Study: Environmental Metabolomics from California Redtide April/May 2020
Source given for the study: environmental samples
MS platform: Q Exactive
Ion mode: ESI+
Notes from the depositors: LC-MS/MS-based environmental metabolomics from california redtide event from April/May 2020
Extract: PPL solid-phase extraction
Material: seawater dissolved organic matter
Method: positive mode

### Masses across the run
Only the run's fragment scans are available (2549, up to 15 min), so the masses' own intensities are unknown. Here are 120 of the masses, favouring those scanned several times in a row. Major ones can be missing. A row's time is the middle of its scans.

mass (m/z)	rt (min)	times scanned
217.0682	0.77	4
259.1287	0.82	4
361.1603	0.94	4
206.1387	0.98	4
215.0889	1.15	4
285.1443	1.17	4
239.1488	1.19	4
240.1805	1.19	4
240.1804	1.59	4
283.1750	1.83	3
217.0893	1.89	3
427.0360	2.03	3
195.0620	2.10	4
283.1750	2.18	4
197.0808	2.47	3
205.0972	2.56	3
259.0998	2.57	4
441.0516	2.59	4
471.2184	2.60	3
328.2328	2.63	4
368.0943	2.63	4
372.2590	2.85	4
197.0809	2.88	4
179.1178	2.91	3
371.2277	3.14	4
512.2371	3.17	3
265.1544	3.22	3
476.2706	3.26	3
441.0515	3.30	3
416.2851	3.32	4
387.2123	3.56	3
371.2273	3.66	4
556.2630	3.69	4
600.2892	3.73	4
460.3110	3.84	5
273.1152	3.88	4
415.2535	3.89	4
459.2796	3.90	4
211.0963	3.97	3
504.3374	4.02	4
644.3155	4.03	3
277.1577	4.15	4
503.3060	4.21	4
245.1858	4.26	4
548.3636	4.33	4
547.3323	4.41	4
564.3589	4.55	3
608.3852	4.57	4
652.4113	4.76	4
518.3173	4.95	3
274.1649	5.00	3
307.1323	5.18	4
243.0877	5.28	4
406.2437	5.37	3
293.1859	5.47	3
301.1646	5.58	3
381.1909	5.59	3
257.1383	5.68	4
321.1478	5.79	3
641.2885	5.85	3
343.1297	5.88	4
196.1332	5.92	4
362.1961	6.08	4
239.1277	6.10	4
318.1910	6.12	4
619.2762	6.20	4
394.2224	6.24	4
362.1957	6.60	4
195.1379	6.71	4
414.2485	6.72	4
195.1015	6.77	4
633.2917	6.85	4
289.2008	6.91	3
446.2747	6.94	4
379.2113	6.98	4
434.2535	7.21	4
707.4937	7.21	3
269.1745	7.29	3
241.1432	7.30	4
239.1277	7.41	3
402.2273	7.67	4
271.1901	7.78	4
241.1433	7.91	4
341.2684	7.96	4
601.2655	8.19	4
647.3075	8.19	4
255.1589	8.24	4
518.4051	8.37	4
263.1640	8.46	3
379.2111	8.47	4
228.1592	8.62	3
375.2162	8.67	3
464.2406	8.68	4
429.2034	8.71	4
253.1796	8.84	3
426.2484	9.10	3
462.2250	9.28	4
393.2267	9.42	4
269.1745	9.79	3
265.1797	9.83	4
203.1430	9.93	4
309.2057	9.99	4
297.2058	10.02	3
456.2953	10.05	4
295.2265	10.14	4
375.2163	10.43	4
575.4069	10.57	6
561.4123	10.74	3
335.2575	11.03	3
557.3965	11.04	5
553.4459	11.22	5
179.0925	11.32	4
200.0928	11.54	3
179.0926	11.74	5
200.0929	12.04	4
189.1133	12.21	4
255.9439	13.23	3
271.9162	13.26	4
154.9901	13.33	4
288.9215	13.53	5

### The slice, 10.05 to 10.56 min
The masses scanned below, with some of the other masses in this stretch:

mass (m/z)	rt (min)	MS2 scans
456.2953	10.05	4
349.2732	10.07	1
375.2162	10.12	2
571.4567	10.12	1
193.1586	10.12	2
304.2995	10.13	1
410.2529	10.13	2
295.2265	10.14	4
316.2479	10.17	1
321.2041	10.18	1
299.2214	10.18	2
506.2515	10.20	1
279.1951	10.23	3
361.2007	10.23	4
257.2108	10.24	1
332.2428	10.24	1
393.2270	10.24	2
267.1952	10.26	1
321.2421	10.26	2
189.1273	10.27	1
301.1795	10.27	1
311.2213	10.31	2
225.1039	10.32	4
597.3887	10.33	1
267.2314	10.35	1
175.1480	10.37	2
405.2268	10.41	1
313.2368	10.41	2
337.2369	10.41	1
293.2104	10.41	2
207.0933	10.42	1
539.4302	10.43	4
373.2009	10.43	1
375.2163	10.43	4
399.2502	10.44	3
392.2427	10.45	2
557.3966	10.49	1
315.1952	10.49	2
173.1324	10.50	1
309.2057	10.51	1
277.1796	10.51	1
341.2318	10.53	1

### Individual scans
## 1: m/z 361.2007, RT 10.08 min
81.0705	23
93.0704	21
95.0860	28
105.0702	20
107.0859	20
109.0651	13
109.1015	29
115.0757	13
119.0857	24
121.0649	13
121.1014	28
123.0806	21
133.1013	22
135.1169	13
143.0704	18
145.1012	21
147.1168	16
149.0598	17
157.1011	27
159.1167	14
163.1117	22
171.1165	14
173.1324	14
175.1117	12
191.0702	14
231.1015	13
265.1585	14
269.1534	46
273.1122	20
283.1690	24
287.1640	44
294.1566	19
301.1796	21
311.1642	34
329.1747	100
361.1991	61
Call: Mass differences fit CH4O to 329.1747, C2H4O2 to 301.1796. Tentative formulas, best first: C21H29O5+ 0.88. Assuming C21H29O5+: peaks explained: 329.1747 C20H25O4+, 311.1642 C20H23O3+, 301.1796 C19H25O3+, 287.1640 C18H23O3+, 283.1690 C19H23O2+, 273.1122 C16H17O4+, 269.1534 C18H21O2+, 265.1585 C19H21O+, 231.1015 C14H15O3+, 191.0702 C11H11O3+, 175.1117 C12H15O+, 173.1324 C13H17+, 171.1165 C13H15+, 163.1117 C11H15O+, 159.1167 C12H15+, 157.1011 C12H13+, 149.0598 C9H9O2+, 147.1168 C11H15+, 145.1012 C11H13+, 143.0704 C7H11O3+, 135.1169 C10H15+, 121.0649 C8H9O+, 119.0857 C9H11+, 115.0757 C6H11O2+, 109.1015 C8H13+, 109.0651 C7H9O+, 107.0859 C8H11+, 105.0702 C8H9+, 95.0860 C7H11+, 93.0704 C7H9+, 81.0705 C6H9+. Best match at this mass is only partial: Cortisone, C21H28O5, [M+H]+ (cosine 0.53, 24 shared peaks). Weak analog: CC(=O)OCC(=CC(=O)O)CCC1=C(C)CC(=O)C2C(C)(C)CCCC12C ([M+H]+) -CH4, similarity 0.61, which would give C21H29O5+.

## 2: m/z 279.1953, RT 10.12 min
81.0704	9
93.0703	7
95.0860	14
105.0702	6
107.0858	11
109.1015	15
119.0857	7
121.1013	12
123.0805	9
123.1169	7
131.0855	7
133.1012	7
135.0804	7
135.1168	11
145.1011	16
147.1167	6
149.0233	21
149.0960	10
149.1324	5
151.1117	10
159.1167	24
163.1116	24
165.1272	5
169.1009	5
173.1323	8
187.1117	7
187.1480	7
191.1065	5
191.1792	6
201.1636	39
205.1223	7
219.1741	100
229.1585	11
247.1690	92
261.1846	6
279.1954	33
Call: Ion formula C17H27O3+; adduct and structure open. (p = 1.00).
Fragment ions: 81.0704 C6H9+ (loss of C11H18O3) | 93.0703 C7H9+ (loss of C10H18O3) | 95.0860 C7H11+ (loss of C10H16O3) | 105.0702 C8H9+ (loss of C9H18O3) | 107.0858 C8H11+ (loss of C9H16O3) | 109.1015 C8H13+ (loss of C9H14O3) | 119.0857 C9H11+ (loss of C8H16O3) | 123.1169 C9H15+ (loss of C8H12O3) | 131.0855 C10H11+ (loss of C7H16O3) | 135.0804 C9H11O+ (loss of C8H16O2) | 135.1168 C10H15+ (loss of C7H12O3) | 145.1011 C11H13+ (loss of C6H14O3) | 147.1167 C11H15+ (loss of C6H12O3) | 149.0960 C10H13O+ (loss of C7H14O2) | 149.1324 C11H17+ (loss of C6H10O3) | 151.1117 C10H15O+ (loss of C7H12O2) | 159.1167 C12H15+ (loss of C5H12O3) | 163.1116 C11H15O+ (loss of C6H12O2) | 165.1272 C11H17O+ (loss of C6H10O2) | 173.1323 C13H17+ (loss of C4H10O3) | 187.1480 C14H19+ (loss of C3H8O3) | 191.1065 C12H15O2+ (loss of C5H12O) | 191.1792 C14H23+ (loss of C3H4O3) | 201.1636 C15H21+ (loss of C2H6O3) | 205.1223 C13H17O2+ (loss of C4H10O) | 219.1741 C15H23O+ (loss of C2H4O2) | 229.1585 C16H21O+ | 247.1690 C16H23O2+ (loss of CH4O) | 261.1846 C17H25O2+ (loss of H2O) | 279.1954 C17H27O3+ (precursor)

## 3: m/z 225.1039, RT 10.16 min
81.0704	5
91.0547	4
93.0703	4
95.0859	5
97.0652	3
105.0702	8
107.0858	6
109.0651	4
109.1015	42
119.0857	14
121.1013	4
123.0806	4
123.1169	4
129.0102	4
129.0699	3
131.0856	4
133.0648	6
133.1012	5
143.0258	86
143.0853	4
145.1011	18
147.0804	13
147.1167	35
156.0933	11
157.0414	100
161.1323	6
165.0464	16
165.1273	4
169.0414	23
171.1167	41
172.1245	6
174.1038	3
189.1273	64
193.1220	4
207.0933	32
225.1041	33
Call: Ion C13H18ClO+, likely [M+H]+ of C13H17ClO; structure open. (p = 0.78).
Fragment ions: 81.0704 C6H9+ (loss of C7H9ClO) | 95.0859 C7H11+ (loss of C6H7ClO) | 105.0702 C8H9+ (loss of C5H9ClO) | 107.0858 C8H11+ (loss of C5H7ClO) | 109.1015 C8H13+ (loss of C5H5ClO) | 119.0857 C9H11+ (loss of C4H7ClO) | 129.0102 C6H6ClO+ (loss of C7H12) | 131.0856 C10H11+ (loss of C3H7ClO) | 133.0648 C9H9O+ (loss of C4H9Cl) | 143.0258 C7H8ClO+ (loss of C6H10) | 143.0853 C11H11+ | 145.1011 C11H13+ (loss of C2H5ClO) | 147.0804 C10H11O+ (loss of C3H7Cl) | 147.1167 C11H15+ (loss of C2H3ClO) | 157.0414 C8H10ClO+ (loss of C5H8) | 161.1323 C12H17+ (loss of CHClO) | 165.0464 C10H10Cl+ (loss of C3H8O) | 169.0414 C9H10ClO+ (loss of C4H8) | 171.1167 C13H15+ | 189.1273 C13H17O+ (loss of HCl) | 207.0933 C13H16Cl+ (loss of H2O) | 225.1041 C13H18ClO+ (precursor)

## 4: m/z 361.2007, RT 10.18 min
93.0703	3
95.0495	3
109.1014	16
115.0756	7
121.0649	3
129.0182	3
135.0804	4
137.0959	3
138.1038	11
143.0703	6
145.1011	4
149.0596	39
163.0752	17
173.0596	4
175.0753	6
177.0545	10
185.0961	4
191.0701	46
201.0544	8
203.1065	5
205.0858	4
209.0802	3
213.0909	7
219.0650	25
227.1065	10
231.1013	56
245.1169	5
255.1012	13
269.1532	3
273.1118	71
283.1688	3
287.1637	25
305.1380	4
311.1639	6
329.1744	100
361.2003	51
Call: Ion formula C21H29O5+; adduct and structure open. (p = 1.00).
Fragment ions: 109.1014 C8H13+ | 115.0756 C6H11O2+ | 135.0804 C9H11O+ | 143.0703 C7H11O3+ | 149.0596 C9H9O2+ | 163.0752 C10H11O2+ (loss of C11H18O3) | 175.0753 C11H11O2+ (loss of C10H18O3) | 177.0545 C10H9O3+ (loss of C11H20O2) | 185.0961 C13H13O+ (loss of C8H16O4) | 191.0701 C11H11O3+ (loss of C10H18O2) | 201.0544 C12H9O3+ (loss of C9H20O2) | 203.1065 C13H15O2+ (loss of C8H14O3) | 213.0909 C14H13O2+ (loss of C7H16O3) | 219.0650 C12H11O4+ (loss of C9H18O) | 227.1065 C15H15O2+ (loss of C6H14O3) | 231.1013 C14H15O3+ (loss of C7H14O2) | 245.1169 C15H17O3+ (loss of C6H12O2) | 273.1118 C16H17O4+ (loss of C5H12O) | 287.1637 C18H23O3+ (loss of C3H6O2) | 305.1380 C17H21O5+ (loss of C4H8) | 311.1639 C20H23O3+ | 329.1744 C20H25O4+ (loss of CH4O) | 361.2003 C21H29O5+ (precursor)

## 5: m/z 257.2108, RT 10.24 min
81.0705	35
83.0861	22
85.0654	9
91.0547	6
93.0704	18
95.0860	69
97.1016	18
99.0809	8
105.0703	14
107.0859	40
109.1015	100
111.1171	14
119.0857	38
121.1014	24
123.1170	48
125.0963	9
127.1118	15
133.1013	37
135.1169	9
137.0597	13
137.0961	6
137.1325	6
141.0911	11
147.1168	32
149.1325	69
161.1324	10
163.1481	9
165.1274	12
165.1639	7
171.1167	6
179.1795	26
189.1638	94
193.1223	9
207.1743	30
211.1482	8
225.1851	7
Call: Ion C15H29O3+, likely [M+H]+ of C15H28O3; structure open. (p = 0.94).
Fragment ions: 81.0705 C6H9+ (loss of C9H20O3) | 83.0861 C6H11+ (loss of C9H18O3) | 85.0654 C5H9O+ (loss of C10H20O2) | 91.0547 C7H7+ | 93.0704 C7H9+ | 95.0860 C7H11+ (loss of C8H18O3) | 97.1016 C7H13+ (loss of C8H16O3) | 99.0809 C6H11O+ (loss of C9H18O2) | 105.0703 C8H9+ | 107.0859 C8H11+ | 109.1015 C8H13+ (loss of C7H16O3) | 111.1171 C8H15+ (loss of C7H14O3) | 119.0857 C9H11+ | 123.1170 C9H15+ (loss of C6H14O3) | 125.0963 C8H13O+ (loss of C7H16O2) | 127.1118 C8H15O+ (loss of C7H14O2) | 135.1169 C10H15+ | 137.0961 C9H13O+ | 137.1325 C10H17+ (loss of C5H12O3) | 141.0911 C8H13O2+ (loss of C7H16O) | 161.1324 C12H17+ | 163.1481 C12H19+ | 165.1639 C12H21+ (loss of C3H8O3) | 179.1795 C13H23+ (loss of C2H6O3) | 189.1638 C14H21+ | 207.1743 C14H23O+ | 225.1851 C14H25O2+ (loss of CH4O)

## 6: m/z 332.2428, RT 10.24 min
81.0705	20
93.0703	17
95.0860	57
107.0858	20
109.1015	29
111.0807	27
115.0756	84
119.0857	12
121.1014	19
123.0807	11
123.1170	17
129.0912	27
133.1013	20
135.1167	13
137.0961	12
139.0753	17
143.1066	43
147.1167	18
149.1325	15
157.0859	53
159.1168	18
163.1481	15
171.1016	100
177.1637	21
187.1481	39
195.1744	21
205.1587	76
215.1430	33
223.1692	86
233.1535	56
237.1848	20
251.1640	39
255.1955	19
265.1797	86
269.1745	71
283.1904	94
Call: Tentatively dimethyl 8-oxopentadecanedioate, COC(=O)CCCCCCC(=O)CCCCCCC(=O)OC or a related isomer (C17H30O5, [M+NH4]+). (p = 0.50). Class: Fatty Acyls.
Fragment ions: 81.0705 C6H9+ | 93.0703 C7H9+ | 95.0860 C7H11+ | 107.0858 C8H11+ | 109.1015 C8H13+ | 111.0807 C7H11O+ | 115.0756 C6H11O2+ | 119.0857 C9H11+ | 123.1170 C9H15+ | 129.0912 C7H13O2+ | 135.1167 C10H15+ | 137.0961 C9H13O+ | 139.0753 C8H11O2+ | 143.1066 C8H15O2+ (loss of C9H19NO3) | 147.1167 C11H15+ | 149.1325 C11H17+ | 157.0859 C8H13O3+ (loss of C9H21NO2) | 159.1168 C12H15+ | 163.1481 C12H19+ | 171.1016 C9H15O3+ (loss of C8H19NO2) | 177.1637 C13H21+ | 187.1481 C14H19+ | 195.1744 C13H23O+ (loss of C4H11NO4) | 205.1587 C14H21O+ | 215.1430 C15H19O+ | 223.1692 C14H23O2+ | 233.1535 C15H21O2+ | 237.1848 C15H25O2+ | 251.1640 C15H23O3+ | 255.1955 C15H27O3+ (loss of C2H7NO2) | 265.1797 C16H25O3+ | 269.1745 C15H25O4+ | 283.1904 C16H27O4+
Chance of each structure for C17H30O5 [M+NH4]+: dimethyl 8-oxopentadecanedioate, COC(=O)CCCCCCC(=O)CCCCCCC(=O)OC: 0.19 | dimethyl 4-oxopentadecanedioate, COC(=O)CCCCCCCCCCC(=O)CCC(=O)OC: 0.03 | not listed: 0.78

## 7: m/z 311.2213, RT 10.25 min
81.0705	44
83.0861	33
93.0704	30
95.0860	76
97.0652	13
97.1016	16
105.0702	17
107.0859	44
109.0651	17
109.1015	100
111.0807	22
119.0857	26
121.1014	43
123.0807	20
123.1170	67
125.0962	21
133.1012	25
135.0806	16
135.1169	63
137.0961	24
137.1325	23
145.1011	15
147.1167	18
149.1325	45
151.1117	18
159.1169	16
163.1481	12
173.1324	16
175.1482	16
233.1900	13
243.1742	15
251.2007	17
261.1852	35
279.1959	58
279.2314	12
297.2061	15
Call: Ion formula C18H31O4+; adduct and structure open. (p = 1.00).
Fragment ions: 81.0705 C6H9+ | 83.0861 C6H11+ | 93.0704 C7H9+ | 95.0860 C7H11+ | 97.0652 C6H9O+ | 97.1016 C7H13+ | 105.0702 C8H9+ | 107.0859 C8H11+ | 109.0651 C7H9O+ | 109.1015 C8H13+ | 111.0807 C7H11O+ | 119.0857 C9H11+ (loss of C9H20O4) | 123.1170 C9H15+ (loss of C9H16O4) | 125.0962 C8H13O+ (loss of C10H18O3) | 135.0806 C9H11O+ (loss of C9H20O3) | 135.1169 C10H15+ (loss of C8H16O4) | 137.0961 C9H13O+ (loss of C9H18O3) | 137.1325 C10H17+ (loss of C8H14O4) | 145.1011 C11H13+ | 147.1167 C11H15+ (loss of C7H16O4) | 149.1325 C11H17+ (loss of C7H14O4) | 151.1117 C10H15O+ (loss of C8H16O3) | 159.1169 C12H15+ | 163.1481 C12H19+ (loss of C6H12O4) | 175.1482 C13H19+ (loss of C5H12O4) | 233.1900 C16H25O+ (loss of C2H6O3) | 243.1742 C17H23O+ | 251.2007 C16H27O2+ (loss of C2H4O2) | 261.1852 C17H25O2+ | 279.1959 C17H27O3+ (loss of CH4O) | 297.2061 C17H29O4+ (loss of CH2)

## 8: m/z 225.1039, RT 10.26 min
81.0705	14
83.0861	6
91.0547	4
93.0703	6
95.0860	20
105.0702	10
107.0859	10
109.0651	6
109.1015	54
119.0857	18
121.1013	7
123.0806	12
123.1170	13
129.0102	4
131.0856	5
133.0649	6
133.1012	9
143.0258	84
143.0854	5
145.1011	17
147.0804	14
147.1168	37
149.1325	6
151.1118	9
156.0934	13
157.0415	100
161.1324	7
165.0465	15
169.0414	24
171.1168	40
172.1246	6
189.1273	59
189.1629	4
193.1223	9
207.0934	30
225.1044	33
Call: Ion C13H18ClO+, likely [M+H]+ of C13H17ClO; structure open. (p = 0.78).
Fragment ions: 81.0705 C6H9+ (loss of C7H9ClO) | 83.0861 C6H11+ (loss of C7H7ClO) | 91.0547 C7H7+ (loss of C6H11ClO) | 93.0703 C7H9+ (loss of C6H9ClO) | 95.0860 C7H11+ (loss of C6H7ClO) | 105.0702 C8H9+ (loss of C5H9ClO) | 107.0859 C8H11+ (loss of C5H7ClO) | 109.0651 C7H9O+ (loss of C6H9Cl) | 109.1015 C8H13+ (loss of C5H5ClO) | 119.0857 C9H11+ (loss of C4H7ClO) | 123.1170 C9H15+ (loss of C4H3ClO) | 129.0102 C6H6ClO+ (loss of C7H12) | 131.0856 C10H11+ (loss of C3H7ClO) | 133.0649 C9H9O+ (loss of C4H9Cl) | 143.0258 C7H8ClO+ (loss of C6H10) | 143.0854 C11H11+ | 145.1011 C11H13+ (loss of C2H5ClO) | 147.0804 C10H11O+ (loss of C3H7Cl) | 147.1168 C11H15+ (loss of C2H3ClO) | 149.1325 C11H17+ (loss of C2HClO) | 151.1118 C10H15O+ (loss of C3H3Cl) | 157.0415 C8H10ClO+ (loss of C5H8) | 161.1324 C12H17+ (loss of CHClO) | 165.0465 C10H10Cl+ (loss of C3H8O) | 169.0414 C9H10ClO+ (loss of C4H8) | 171.1168 C13H15+ | 189.1273 C13H17O+ (loss of HCl) | 207.0934 C13H16Cl+ (loss of H2O) | 225.1044 C13H18ClO+ (precursor)

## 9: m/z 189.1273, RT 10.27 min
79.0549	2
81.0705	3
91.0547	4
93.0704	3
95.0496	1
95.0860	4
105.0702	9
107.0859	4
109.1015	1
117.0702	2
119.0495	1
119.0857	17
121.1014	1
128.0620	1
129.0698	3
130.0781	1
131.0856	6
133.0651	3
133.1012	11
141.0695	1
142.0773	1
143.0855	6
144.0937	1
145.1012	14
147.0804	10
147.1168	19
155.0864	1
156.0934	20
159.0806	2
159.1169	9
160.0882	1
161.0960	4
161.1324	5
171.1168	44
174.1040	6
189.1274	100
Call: Ion formula C13H17O+; adduct and structure open. (p = 1.00).
Fragment ions: 81.0705 C6H9+ (loss of C7H8O) | 91.0547 C7H7+ (loss of C6H10O) | 93.0704 C7H9+ (loss of C6H8O) | 95.0860 C7H11+ (loss of C6H6O) | 105.0702 C8H9+ (loss of C5H8O) | 107.0859 C8H11+ (loss of C5H6O) | 117.0702 C9H9+ (loss of C4H8O) | 119.0857 C9H11+ (loss of C4H6O) | 129.0698 C10H9+ (loss of C3H8O) | 131.0856 C10H11+ (loss of C3H6O) | 133.0651 C9H9O+ (loss of C4H8) | 143.0855 C11H11+ (loss of C2H6O) | 145.1012 C11H13+ (loss of C2H4O) | 147.0804 C10H11O+ (loss of C3H6) | 147.1168 C11H15+ (loss of C2H2O) | 156.0934 C12H12+• | 159.0806 C11H11O+ (loss of C2H6) | 159.1169 C12H15+ (loss of CH2O) | 161.0960 C11H13O+ (loss of C2H4) | 161.1324 C12H17+ (loss of CO) | 171.1168 C13H15+ (loss of H2O) | 174.1040 C12H14O+• | 189.1274 C13H17O+ (precursor)

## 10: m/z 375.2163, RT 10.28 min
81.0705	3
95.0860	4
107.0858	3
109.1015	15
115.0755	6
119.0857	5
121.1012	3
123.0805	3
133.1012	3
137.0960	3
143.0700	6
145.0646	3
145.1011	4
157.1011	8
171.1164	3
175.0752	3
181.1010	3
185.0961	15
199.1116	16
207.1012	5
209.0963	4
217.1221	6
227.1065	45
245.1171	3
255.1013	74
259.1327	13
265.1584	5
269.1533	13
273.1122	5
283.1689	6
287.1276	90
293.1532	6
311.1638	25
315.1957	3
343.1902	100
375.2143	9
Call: Ion C22H31O5+, likely [M+H]+ of C22H30O5; structure open. (p = 0.84).
Fragment ions: 109.1015 C8H13+ | 115.0755 C6H11O2+ | 119.0857 C9H11+ | 143.0700 C7H11O3+ | 157.1011 C12H13+ | 185.0961 C13H13O+ (loss of C9H18O4) | 199.1116 C14H15O+ (loss of C8H16O4) | 207.1012 C12H15O3+ (loss of C10H16O2) | 217.1221 C14H17O2+ (loss of C8H14O3) | 227.1065 C15H15O2+ (loss of C7H16O3) | 259.1327 C16H19O3+ (loss of C6H12O2) | 265.1584 C19H21O+ | 269.1533 C18H21O2+ (loss of C4H10O3) | 273.1122 C16H17O4+ (loss of C6H14O) | 283.1689 C19H23O2+ (loss of C3H8O3) | 287.1276 C17H19O4+ (loss of C5H12O) | 293.1532 C20H21O2+ | 311.1638 C20H23O3+ | 343.1902 C21H27O4+ (loss of CH4O) | 375.2143 C22H31O5+ (precursor)

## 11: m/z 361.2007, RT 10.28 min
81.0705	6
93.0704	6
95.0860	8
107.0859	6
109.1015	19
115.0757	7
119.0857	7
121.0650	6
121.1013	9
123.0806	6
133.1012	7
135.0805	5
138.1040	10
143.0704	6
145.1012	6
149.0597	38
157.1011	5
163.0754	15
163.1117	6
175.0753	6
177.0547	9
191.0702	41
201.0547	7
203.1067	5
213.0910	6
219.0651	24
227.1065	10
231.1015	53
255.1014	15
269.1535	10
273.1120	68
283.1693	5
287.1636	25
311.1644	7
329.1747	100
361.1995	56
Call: Ion formula C21H29O5+; adduct and structure open. (p = 1.00).
Fragment ions: 81.0705 C6H9+ | 93.0704 C7H9+ | 95.0860 C7H11+ | 107.0859 C8H11+ | 109.1015 C8H13+ | 115.0757 C6H11O2+ | 119.0857 C9H11+ | 121.0650 C8H9O+ | 135.0805 C9H11O+ | 143.0704 C7H11O3+ | 145.1012 C11H13+ | 149.0597 C9H9O2+ | 157.1011 C12H13+ | 163.0754 C10H11O2+ (loss of C11H18O3) | 163.1117 C11H15O+ (loss of C10H14O4) | 175.0753 C11H11O2+ (loss of C10H18O3) | 177.0547 C10H9O3+ (loss of C11H20O2) | 191.0702 C11H11O3+ (loss of C10H18O2) | 201.0547 C12H9O3+ (loss of C9H20O2) | 203.1067 C13H15O2+ (loss of C8H14O3) | 213.0910 C14H13O2+ (loss of C7H16O3) | 219.0651 C12H11O4+ (loss of C9H18O) | 227.1065 C15H15O2+ (loss of C6H14O3) | 231.1015 C14H15O3+ (loss of C7H14O2) | 269.1535 C18H21O2+ (loss of C3H8O3) | 273.1120 C16H17O4+ (loss of C5H12O) | 283.1693 C19H23O2+ (loss of C2H6O3) | 287.1636 C18H23O3+ (loss of C3H6O2) | 311.1644 C20H23O3+ | 329.1747 C20H25O4+ (loss of CH4O) | 361.1995 C21H29O5+ (precursor)

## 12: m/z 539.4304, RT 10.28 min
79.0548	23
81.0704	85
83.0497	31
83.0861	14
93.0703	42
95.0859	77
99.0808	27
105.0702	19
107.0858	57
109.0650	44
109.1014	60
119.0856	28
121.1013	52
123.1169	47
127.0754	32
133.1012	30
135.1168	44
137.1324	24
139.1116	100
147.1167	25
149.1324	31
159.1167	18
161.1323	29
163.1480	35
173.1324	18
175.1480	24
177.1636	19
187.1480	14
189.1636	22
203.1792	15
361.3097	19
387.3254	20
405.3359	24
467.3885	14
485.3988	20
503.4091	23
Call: Formula C32H58O6 ([M+H]+), rings plus double bonds: 4. No structure assigned.
Fragment ions: 79.0548 C6H7+ | 81.0704 C6H9+ | 83.0497 C5H7O+ | 83.0861 C6H11+ | 93.0703 C7H9+ | 95.0859 C7H11+ | 99.0808 C6H11O+ | 105.0702 C8H9+ | 107.0858 C8H11+ | 109.0650 C7H9O+ | 109.1014 C8H13+ | 119.0856 C9H11+ | 123.1169 C9H15+ | 127.0754 C7H11O2+ | 135.1168 C10H15+ | 137.1324 C10H17+ | 139.1116 C9H15O+ | 147.1167 C11H15+ | 149.1324 C11H17+ | 159.1167 C12H15+ | 161.1323 C12H17+ | 163.1480 C12H19+ | 173.1324 C13H17+ | 175.1480 C13H19+ | 177.1636 C13H21+ | 187.1480 C14H19+ | 189.1636 C14H21+ | 203.1792 C15H23+ | 361.3097 C24H41O2+ (loss of C8H18O4) | 405.3359 C26H45O3+ (loss of C6H14O3) | 467.3885 C32H51O2+ | 485.3988 C32H53O3+ (loss of 3 H2O) | 503.4091 C32H55O4+ (loss of 2 H2O)

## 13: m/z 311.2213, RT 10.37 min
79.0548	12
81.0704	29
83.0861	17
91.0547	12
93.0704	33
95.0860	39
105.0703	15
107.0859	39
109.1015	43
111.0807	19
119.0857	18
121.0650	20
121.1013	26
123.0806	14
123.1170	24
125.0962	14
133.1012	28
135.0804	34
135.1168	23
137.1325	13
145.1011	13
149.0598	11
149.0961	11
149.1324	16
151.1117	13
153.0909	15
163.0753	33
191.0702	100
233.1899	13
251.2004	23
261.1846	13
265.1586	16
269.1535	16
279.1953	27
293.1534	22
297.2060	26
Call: Ion formula C18H31O4+; adduct and structure open. (p = 1.00).
Fragment ions: 79.0548 C6H7+ | 81.0704 C6H9+ | 83.0861 C6H11+ | 91.0547 C7H7+ | 93.0704 C7H9+ | 95.0860 C7H11+ | 105.0703 C8H9+ | 107.0859 C8H11+ | 109.1015 C8H13+ | 111.0807 C7H11O+ | 119.0857 C9H11+ (loss of C9H20O4) | 121.0650 C8H9O+ (loss of C10H22O3) | 123.1170 C9H15+ (loss of C9H16O4) | 125.0962 C8H13O+ (loss of C10H18O3) | 135.0804 C9H11O+ (loss of C9H20O3) | 135.1168 C10H15+ (loss of C8H16O4) | 137.1325 C10H17+ (loss of C8H14O4) | 145.1011 C11H13+ | 149.0598 C9H9O2+ | 149.0961 C10H13O+ (loss of C8H18O3) | 149.1324 C11H17+ (loss of C7H14O4) | 151.1117 C10H15O+ (loss of C8H16O3) | 153.0909 C9H13O2+ (loss of C9H18O2) | 163.0753 C10H11O2+ | 233.1899 C16H25O+ (loss of C2H6O3) | 251.2004 C16H27O2+ (loss of C2H4O2) | 261.1846 C17H25O2+ | 279.1953 C17H27O3+ (loss of CH4O) | 297.2060 C17H29O4+ (loss of CH2)

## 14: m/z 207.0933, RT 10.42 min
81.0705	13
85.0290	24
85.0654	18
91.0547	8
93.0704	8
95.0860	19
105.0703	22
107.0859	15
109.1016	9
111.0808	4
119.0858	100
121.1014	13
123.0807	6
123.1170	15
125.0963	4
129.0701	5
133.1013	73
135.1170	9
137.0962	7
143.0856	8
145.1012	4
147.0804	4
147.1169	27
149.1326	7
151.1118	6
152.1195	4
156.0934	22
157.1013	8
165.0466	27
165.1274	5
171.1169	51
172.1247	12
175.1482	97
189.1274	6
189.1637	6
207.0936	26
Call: Best ion formula, uncertain: C13H16Cl+. (p = 0.60).
Fragment ions: 81.0705 C6H9+ (loss of C7H7Cl) | 91.0547 C7H7+ (loss of C6H9Cl) | 93.0704 C7H9+ (loss of C6H7Cl) | 95.0860 C7H11+ (loss of C6H5Cl) | 105.0703 C8H9+ (loss of C5H7Cl) | 107.0859 C8H11+ (loss of C5H5Cl) | 109.1016 C8H13+ (loss of C5H3Cl) | 119.0858 C9H11+ (loss of C4H5Cl) | 123.1170 C9H15+ (loss of C4HCl) | 129.0701 C10H9+ (loss of C3H7Cl) | 135.1170 C10H15+ (loss of C3HCl) | 143.0856 C11H11+ (loss of C2H5Cl) | 145.1012 C11H13+ (loss of C2H3Cl) | 147.1169 C11H15+ (loss of C2HCl) | 157.1013 C12H13+ (loss of CH3Cl) | 165.0466 C10H10Cl+ (loss of C3H6) | 171.1169 C13H15+ (loss of HCl) | 172.1247 C13H16+• | 207.0936 C13H16Cl+ (precursor)

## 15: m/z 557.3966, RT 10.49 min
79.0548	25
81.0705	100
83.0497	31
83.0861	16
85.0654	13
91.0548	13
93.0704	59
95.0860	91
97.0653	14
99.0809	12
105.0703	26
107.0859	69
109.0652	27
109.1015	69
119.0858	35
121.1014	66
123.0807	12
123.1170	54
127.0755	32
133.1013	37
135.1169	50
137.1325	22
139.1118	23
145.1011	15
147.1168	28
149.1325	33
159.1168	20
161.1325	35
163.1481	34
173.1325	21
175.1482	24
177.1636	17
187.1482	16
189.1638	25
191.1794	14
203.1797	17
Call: By mass alone: 173.1325 C13H17+, 163.1481 C12H19+, 161.1325 C12H17+, 159.1168 C12H15+, 149.1325 C11H17+, 147.1168 C11H15+, 145.1011 C11H13+, 139.1118 C9H15O+, 137.1325 C10H17+, 135.1169 C10H15+, 127.0755 C7H11O2+, 123.1170 C9H15+, 119.0858 C9H11+, 109.1015 C8H13+, 109.0652 C7H9O+, 107.0859 C8H11+, 105.0703 C8H9+, 99.0809 C6H11O+, 97.0653 C6H9O+, 95.0860 C7H11+, 93.0704 C7H9+, 91.0548 C7H7+, 83.0497 C5H7O+. Formula: undetermined. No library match.

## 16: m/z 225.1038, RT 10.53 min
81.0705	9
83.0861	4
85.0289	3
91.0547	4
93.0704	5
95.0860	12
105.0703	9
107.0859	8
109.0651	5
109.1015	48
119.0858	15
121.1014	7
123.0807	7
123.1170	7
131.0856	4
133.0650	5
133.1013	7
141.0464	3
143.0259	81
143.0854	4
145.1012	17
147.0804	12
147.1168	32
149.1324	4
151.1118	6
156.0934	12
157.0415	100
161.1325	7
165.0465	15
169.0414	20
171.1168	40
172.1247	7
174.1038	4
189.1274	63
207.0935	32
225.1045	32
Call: Ion C13H18ClO+, likely [M+H]+ of C13H17ClO; structure open. (p = 0.89).
Fragment ions: 81.0705 C6H9+ (loss of C7H9ClO) | 83.0861 C6H11+ (loss of C7H7ClO) | 93.0704 C7H9+ (loss of C6H9ClO) | 95.0860 C7H11+ (loss of C6H7ClO) | 105.0703 C8H9+ (loss of C5H9ClO) | 107.0859 C8H11+ (loss of C5H7ClO) | 109.0651 C7H9O+ (loss of C6H9Cl) | 109.1015 C8H13+ (loss of C5H5ClO) | 119.0858 C9H11+ (loss of C4H7ClO) | 123.1170 C9H15+ (loss of C4H3ClO) | 131.0856 C10H11+ (loss of C3H7ClO) | 133.0650 C9H9O+ (loss of C4H9Cl) | 143.0259 C7H8ClO+ (loss of C6H10) | 143.0854 C11H11+ | 145.1012 C11H13+ (loss of C2H5ClO) | 147.0804 C10H11O+ (loss of C3H7Cl) | 147.1168 C11H15+ (loss of C2H3ClO) | 151.1118 C10H15O+ (loss of C3H3Cl) | 157.0415 C8H10ClO+ (loss of C5H8) | 161.1325 C12H17+ (loss of CHClO) | 165.0465 C10H10Cl+ (loss of C3H8O) | 169.0414 C9H10ClO+ (loss of C4H8) | 171.1168 C13H15+ | 189.1274 C13H17O+ (loss of HCl) | 207.0935 C13H16Cl+ (loss of H2O) | 225.1045 C13H18ClO+ (precursor)

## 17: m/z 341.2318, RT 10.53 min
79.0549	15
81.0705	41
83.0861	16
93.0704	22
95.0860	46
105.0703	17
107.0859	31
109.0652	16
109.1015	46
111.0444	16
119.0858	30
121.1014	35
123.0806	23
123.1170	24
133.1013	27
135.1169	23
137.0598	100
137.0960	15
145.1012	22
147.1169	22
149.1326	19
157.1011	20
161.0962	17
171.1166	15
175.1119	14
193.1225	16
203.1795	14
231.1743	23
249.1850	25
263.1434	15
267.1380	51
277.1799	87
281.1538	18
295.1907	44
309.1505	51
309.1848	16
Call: Ion C19H33O5+, likely [M+H]+ of C19H32O5; structure open. (p = 0.80).
Fragment ions: 79.0549 C6H7+ | 81.0705 C6H9+ | 83.0861 C6H11+ | 93.0704 C7H9+ | 95.0860 C7H11+ | 105.0703 C8H9+ | 107.0859 C8H11+ | 109.0652 C7H9O+ | 109.1015 C8H13+ | 111.0444 C6H7O2+ | 119.0858 C9H11+ | 123.1170 C9H15+ | 135.1169 C10H15+ | 137.0598 C8H9O2+ | 137.0960 C9H13O+ | 145.1012 C11H13+ | 147.1169 C11H15+ (loss of C8H18O5) | 149.1326 C11H17+ (loss of C8H16O5) | 157.1011 C12H13+ | 161.0962 C11H13O+ | 171.1166 C13H15+ | 175.1119 C12H15O+ | 193.1225 C12H17O2+ (loss of C7H16O3) | 203.1795 C15H23+ (loss of C4H10O5) | 231.1743 C16H23O+ | 249.1850 C16H25O2+ (loss of C3H8O3) | 277.1799 C17H25O3+ | 295.1907 C17H27O4+ (loss of C2H6O)

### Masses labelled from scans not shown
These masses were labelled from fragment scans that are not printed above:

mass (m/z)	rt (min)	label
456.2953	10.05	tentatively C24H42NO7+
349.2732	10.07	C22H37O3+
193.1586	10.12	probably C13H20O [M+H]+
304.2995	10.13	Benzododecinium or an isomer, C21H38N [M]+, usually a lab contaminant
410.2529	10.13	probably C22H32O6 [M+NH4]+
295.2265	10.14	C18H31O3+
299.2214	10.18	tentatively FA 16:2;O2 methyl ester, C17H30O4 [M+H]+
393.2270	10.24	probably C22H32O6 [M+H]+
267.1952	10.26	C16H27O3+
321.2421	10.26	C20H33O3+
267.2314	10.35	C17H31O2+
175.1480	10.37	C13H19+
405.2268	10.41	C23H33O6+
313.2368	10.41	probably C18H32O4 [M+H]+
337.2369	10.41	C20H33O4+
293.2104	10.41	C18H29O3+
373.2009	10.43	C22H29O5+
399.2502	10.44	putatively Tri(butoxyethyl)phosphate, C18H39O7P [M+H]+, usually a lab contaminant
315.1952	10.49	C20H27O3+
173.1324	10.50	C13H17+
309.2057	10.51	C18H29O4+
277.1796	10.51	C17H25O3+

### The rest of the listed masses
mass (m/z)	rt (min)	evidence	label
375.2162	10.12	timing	probably [M+H-H2O]+ of the molecule that gives 410.2529 (C22H32O6)
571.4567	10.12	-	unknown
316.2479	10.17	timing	probably [M+NH4]+ of the molecule that gives 299.2214 (tentatively FA 16:2;O2 methyl ester)
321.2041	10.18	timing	probably [M+Na]+ of the molecule that gives 299.2214 (tentatively FA 16:2;O2 methyl ester)
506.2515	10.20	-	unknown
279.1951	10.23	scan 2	C17H27O3+
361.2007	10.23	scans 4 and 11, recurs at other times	C21H29O5+ (perhaps background, or a peak's tail)
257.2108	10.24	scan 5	probably C15H28O3 [M+H]+
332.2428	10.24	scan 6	tentatively dimethyl 8-oxopentadecanedioate or an isomer, C17H30O5 [M+NH4]+
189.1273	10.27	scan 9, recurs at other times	C13H17O+ (perhaps background, or a peak's tail)
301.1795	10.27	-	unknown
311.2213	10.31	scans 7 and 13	C18H31O4+
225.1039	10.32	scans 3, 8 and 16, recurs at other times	probably C13H17ClO [M+H]+ (perhaps background, or a peak's tail)
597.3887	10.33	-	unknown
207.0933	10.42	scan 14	tentatively C13H16Cl+
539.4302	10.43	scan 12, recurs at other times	probably C32H58O6 [M+H]+ (perhaps background, or a peak's tail)
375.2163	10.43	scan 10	probably C22H30O5 [M+H]+
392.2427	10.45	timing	probably [M+NH4]+ of the molecule that gives 375.2163 (C22H30O5)
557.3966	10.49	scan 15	unknown
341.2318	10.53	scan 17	probably C19H32O5 [M+H]+

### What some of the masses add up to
- At 10.13 min, 2 masses probably come from one molecule, C22H32O6: 410.2529 [M+NH4]+ and 375.2162 [M+H-H2O]+.
- At 10.18 min, 3 masses probably come from one molecule, tentatively FA 16:2;O2 methyl ester (C17H30O4): 299.2214 [M+H]+, 321.2041 [M+Na]+ and 316.2479 [M+NH4]+.
- At 10.43 min, 2 masses probably come from one molecule, C22H30O5: 375.2163 [M+H]+ and 392.2427 [M+NH4]+.